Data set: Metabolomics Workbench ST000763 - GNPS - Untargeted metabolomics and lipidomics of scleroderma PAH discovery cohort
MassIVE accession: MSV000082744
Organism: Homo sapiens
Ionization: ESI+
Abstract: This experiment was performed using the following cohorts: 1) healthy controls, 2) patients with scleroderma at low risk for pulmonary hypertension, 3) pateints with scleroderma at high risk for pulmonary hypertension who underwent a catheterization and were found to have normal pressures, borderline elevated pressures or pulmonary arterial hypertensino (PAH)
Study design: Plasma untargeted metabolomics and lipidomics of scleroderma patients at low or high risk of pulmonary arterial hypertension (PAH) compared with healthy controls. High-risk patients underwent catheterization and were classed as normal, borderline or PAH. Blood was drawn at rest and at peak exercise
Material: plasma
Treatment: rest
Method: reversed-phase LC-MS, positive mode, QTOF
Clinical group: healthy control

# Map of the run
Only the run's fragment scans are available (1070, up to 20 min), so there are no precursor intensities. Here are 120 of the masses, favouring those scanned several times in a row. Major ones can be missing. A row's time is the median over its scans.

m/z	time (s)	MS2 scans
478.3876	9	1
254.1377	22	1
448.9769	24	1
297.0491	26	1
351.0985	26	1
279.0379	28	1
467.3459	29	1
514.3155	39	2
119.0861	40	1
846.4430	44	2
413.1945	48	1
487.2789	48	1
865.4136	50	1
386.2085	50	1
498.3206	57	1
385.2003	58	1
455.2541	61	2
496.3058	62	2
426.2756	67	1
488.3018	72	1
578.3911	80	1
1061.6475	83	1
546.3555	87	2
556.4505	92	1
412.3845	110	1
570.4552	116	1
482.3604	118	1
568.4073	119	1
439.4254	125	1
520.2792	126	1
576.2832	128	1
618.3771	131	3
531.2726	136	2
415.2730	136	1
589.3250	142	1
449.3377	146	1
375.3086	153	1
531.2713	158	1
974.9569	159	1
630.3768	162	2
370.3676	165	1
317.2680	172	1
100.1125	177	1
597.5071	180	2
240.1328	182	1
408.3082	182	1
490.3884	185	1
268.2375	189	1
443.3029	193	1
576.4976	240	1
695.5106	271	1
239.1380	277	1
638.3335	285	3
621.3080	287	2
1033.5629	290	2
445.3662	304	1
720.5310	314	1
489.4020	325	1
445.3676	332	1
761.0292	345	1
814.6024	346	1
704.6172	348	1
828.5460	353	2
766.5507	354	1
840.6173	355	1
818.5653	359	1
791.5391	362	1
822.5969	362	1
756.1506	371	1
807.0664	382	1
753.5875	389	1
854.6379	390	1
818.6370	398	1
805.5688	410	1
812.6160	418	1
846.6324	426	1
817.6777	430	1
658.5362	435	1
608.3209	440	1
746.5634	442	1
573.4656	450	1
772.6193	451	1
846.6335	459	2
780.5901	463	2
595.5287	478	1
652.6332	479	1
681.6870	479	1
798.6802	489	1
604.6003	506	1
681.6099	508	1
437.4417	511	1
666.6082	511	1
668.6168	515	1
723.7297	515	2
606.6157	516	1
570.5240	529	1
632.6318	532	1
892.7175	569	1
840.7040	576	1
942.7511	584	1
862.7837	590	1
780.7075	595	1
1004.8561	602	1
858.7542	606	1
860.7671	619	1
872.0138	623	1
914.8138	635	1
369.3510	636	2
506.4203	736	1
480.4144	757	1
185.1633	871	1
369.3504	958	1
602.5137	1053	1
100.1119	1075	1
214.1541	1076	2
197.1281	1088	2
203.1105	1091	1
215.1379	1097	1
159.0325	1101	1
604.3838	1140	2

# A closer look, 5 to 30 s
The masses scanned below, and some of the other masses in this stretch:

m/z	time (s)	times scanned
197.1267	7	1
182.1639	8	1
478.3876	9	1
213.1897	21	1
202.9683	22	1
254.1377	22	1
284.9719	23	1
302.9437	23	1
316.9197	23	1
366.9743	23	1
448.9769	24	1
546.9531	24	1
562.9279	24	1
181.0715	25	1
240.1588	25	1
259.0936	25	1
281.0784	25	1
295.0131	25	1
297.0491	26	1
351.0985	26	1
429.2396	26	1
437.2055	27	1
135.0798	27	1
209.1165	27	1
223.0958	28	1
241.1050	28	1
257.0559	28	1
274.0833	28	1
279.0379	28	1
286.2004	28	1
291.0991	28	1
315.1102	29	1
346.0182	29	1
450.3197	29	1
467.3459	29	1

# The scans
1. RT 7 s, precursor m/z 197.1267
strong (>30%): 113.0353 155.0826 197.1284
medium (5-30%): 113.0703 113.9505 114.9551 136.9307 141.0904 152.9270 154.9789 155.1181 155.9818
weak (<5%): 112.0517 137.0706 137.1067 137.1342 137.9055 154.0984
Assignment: Ion formula probably C10H17N2O2+. This spectrum alone may not be enough to confirm it. Confidence 0.64.
Peaks: 113.0353 C4H5N2O2+ (C6H12 lost) | 113.0703 C5H9N2O+ (C5H8O lost) | 137.0706 C7H9N2O+ (C3H8O lost) | 137.1067 C8H13N2+ (C2H4O2 lost) | 141.0904 C8H13O2+ (C2H4N2 lost) | 155.0826 C7H11N2O2+ (C3H6 lost) | 155.1181 C8H15N2O+ (C2H2O lost) | 197.1284 C10H17N2O2+ precursor

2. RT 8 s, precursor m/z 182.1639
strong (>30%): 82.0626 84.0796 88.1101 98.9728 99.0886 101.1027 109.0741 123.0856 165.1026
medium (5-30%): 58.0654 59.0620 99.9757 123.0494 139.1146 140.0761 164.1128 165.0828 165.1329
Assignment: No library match. Formula: undetermined. Small ions: 58.0654 C3H8N+.

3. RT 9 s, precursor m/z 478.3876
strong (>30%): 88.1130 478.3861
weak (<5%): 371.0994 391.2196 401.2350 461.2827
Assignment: Ion formula probably C29H52NO4+. This scan alone may not settle the call. Confidence 0.86.
Peaks: 88.1130 C5H14N+ | 478.3861 C29H52NO4+ precursor

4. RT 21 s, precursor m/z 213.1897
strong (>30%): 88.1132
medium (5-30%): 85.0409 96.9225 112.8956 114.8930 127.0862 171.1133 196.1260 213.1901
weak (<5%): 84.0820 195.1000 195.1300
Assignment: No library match. Formula: undetermined.

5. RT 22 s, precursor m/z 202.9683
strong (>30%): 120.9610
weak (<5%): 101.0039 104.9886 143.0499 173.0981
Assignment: Reads as inorganic or metal-containing ion. This scan alone may not settle the call. Confidence 0.78.

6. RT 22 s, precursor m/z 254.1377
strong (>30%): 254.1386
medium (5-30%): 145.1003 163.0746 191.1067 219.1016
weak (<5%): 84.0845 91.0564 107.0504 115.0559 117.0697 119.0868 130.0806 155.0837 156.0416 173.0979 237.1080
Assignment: The ion is C13H20NO4+. Confidence 1.00. Likely class: Phenylpropanoic acids.
Peaks: 107.0504 C7H7O+ | 117.0697 C9H9+ | 119.0868 C9H11+ | 145.1003 C11H13+ | 156.0416 C7H8O4+• | 163.0746 C10H11O2+ (C3H9NO2 lost) | 191.1067 C12H15O2+ (CH5NO2 lost) | 219.1016 C13H15O3+ (H2O + NH3 lost) | 254.1386 C13H20NO4+ precursor

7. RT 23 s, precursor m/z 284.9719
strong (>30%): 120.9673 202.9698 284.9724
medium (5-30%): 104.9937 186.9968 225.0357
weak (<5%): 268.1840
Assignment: Reads as inorganic or metal-containing ion. Confidence 0.80.

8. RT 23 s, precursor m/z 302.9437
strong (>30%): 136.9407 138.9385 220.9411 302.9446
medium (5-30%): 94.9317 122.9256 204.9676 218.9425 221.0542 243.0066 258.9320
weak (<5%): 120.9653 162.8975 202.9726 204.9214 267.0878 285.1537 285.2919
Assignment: Reads as inorganic or metal-containing ion. Confidence 0.80.

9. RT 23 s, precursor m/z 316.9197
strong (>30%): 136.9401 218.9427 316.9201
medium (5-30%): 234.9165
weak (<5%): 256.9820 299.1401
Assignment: Reads as salt cluster ion (C4H9O8PNaK2+). Confidence 0.97.

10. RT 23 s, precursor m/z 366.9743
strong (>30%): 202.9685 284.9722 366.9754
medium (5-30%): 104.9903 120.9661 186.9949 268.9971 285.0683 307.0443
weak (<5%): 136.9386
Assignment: Reads as inorganic or metal-containing ion. Confidence 0.80.

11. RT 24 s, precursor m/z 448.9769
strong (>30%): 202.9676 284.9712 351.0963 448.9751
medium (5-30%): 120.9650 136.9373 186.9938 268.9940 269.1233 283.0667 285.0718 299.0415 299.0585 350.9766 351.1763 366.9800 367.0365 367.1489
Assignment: Reads as inorganic or metal-containing ion. Confidence 0.80.

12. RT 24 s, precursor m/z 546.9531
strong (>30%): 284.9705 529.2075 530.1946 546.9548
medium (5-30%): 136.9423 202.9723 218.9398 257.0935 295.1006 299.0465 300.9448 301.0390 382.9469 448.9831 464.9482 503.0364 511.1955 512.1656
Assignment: Reads as inorganic or metal-containing ion. This scan alone may not settle the call. Confidence 0.62.

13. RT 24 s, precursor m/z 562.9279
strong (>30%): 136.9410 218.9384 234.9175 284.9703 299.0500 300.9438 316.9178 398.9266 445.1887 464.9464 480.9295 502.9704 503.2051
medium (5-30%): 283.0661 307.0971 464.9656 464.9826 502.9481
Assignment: Reads as inorganic or metal-containing ion. This scan alone may not settle the call. Confidence 0.76.

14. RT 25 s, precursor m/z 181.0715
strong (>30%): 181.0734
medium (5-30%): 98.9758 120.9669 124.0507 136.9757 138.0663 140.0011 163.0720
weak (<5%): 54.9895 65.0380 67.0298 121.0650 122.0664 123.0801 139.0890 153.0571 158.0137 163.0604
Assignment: Ion C7H9N4O2+, likely [M+H]+ of C7H8N4O2; structure open.

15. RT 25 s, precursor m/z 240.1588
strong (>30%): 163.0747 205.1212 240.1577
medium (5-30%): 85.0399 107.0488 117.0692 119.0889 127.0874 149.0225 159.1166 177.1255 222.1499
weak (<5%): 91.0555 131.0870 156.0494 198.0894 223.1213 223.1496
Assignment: The ion is C13H22NO3+. Confidence 1.00. Likely class: Phenylpropanoic acids.
Peaks: 91.0555 C7H7+ | 107.0488 C7H7O+ | 117.0692 C9H9+ | 159.1166 C12H15+ | 163.0747 C10H11O2+ | 205.1212 C13H17O2+ (H2O + NH3 lost) | 222.1499 C13H20NO2+ (H2O lost) | 240.1577 C13H22NO3+ precursor

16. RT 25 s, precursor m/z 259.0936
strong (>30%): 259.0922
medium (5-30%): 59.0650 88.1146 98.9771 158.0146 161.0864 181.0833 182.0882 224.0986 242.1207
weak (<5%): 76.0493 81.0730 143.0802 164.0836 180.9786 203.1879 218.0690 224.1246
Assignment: The ion is C13H16NaO4+. This ion alone may not settle the call.

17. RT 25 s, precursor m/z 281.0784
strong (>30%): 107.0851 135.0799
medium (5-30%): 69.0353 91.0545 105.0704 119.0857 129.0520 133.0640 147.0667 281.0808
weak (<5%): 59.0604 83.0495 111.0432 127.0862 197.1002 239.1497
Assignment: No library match. Formula: undetermined. Small ions: 119.0857 C9H11+, 107.0851 C8H11+, 105.0704 C8H9+, 91.0545 C7H7+.

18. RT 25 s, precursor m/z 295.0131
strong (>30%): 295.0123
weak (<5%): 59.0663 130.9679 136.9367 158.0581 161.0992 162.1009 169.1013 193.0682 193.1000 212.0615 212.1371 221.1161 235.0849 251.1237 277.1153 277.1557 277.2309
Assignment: Reads as inorganic or metal-containing ion. This scan alone may not settle the call. Confidence 0.77.

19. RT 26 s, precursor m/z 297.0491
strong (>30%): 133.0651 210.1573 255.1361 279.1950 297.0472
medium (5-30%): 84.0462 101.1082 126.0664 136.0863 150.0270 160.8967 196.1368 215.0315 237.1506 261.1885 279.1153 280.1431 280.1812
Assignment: Reads as inorganic or metal-containing ion. This scan alone may not settle the call. Confidence 0.74.

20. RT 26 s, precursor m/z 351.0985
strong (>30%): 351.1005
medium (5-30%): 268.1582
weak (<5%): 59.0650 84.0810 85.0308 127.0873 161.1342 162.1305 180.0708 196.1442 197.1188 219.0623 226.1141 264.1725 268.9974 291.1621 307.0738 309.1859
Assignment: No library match. Formula: undetermined. Small ions: 127.0873 C6H11N2O+, 84.0810 C5H10N+. Commonly read as 84.0810 (lysine or pipecolate immonium), though other structures fit.

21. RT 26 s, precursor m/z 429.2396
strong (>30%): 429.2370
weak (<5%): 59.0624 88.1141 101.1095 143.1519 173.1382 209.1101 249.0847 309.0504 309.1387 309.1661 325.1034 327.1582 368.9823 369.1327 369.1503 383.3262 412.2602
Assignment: Ion formula probably C25H29N6O+. This scan alone may not settle the call.

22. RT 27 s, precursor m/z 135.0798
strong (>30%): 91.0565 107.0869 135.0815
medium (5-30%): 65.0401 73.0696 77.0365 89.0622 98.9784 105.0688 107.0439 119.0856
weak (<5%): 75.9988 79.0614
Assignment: Ion formula probably C9H11O+. This spectrum alone may not be enough to confirm it.

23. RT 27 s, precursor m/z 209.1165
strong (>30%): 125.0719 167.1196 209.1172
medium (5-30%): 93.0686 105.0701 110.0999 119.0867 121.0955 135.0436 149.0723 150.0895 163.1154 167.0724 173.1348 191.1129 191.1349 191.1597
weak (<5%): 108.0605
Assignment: Ion formula probably C12H17O3+. May be an in-source fragment.

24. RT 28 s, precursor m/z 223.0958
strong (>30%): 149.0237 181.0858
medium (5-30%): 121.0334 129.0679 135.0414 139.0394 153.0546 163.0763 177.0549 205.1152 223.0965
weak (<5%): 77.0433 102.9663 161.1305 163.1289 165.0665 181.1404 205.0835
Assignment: The ion is C12H15O4+. Confidence 1.00.
Peaks: 139.0394 C7H7O3+ (C5H8O lost) | 149.0237 C8H5O3+ (C4H10O lost) | 153.0546 C8H9O3+ (C4H6O lost) | 163.0763 C10H11O2+ (C2H4O2 lost) | 177.0549 C10H9O3+ (C2H6O lost) | 181.0858 C10H13O3+ (C2H2O lost) | 223.0965 C12H15O4+ precursor

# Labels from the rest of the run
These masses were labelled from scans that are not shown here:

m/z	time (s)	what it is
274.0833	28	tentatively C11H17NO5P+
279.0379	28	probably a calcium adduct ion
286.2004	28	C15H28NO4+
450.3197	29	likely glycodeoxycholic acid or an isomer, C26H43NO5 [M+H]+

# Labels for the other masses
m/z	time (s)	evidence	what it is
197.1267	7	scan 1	tentatively C10H17N2O2+
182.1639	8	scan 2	unassigned
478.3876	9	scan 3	tentatively C29H52NO4+
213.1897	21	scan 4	unassigned
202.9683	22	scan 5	probably an inorganic or metal-containing ion
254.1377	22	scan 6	C13H20NO4+
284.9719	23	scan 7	probably an inorganic or metal-containing ion
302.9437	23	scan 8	probably an inorganic or metal-containing ion
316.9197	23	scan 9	probably a salt cluster ion
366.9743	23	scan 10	probably an inorganic or metal-containing ion
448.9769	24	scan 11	probably an inorganic or metal-containing ion
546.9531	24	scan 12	probably an inorganic or metal-containing ion
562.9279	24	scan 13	probably an inorganic or metal-containing ion
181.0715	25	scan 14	probably C7H8N4O2 [M+H]+
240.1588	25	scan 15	C13H22NO3+
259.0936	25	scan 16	probably C13H16NaO4+
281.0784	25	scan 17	unassigned
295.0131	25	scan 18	probably an inorganic or metal-containing ion
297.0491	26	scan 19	probably an inorganic or metal-containing ion
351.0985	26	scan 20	unassigned
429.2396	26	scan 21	tentatively C25H29N6O+
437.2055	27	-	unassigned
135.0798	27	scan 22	tentatively C9H11O+
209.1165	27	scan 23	tentatively C12H17O3+
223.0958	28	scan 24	C12H15O4+
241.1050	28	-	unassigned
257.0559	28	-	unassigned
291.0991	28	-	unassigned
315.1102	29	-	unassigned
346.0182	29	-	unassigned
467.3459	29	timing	probably [M+NH4]+ of the molecule that gives 450.3197 (likely glycodeoxycholic acid or an isomer)

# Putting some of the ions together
- At 29 s, 2 masses probably come from one molecule, likely glycodeoxycholic acid or an isomer (C26H43NO5): 450.3197 [M+H]+ and 467.3459 [M+NH4]+.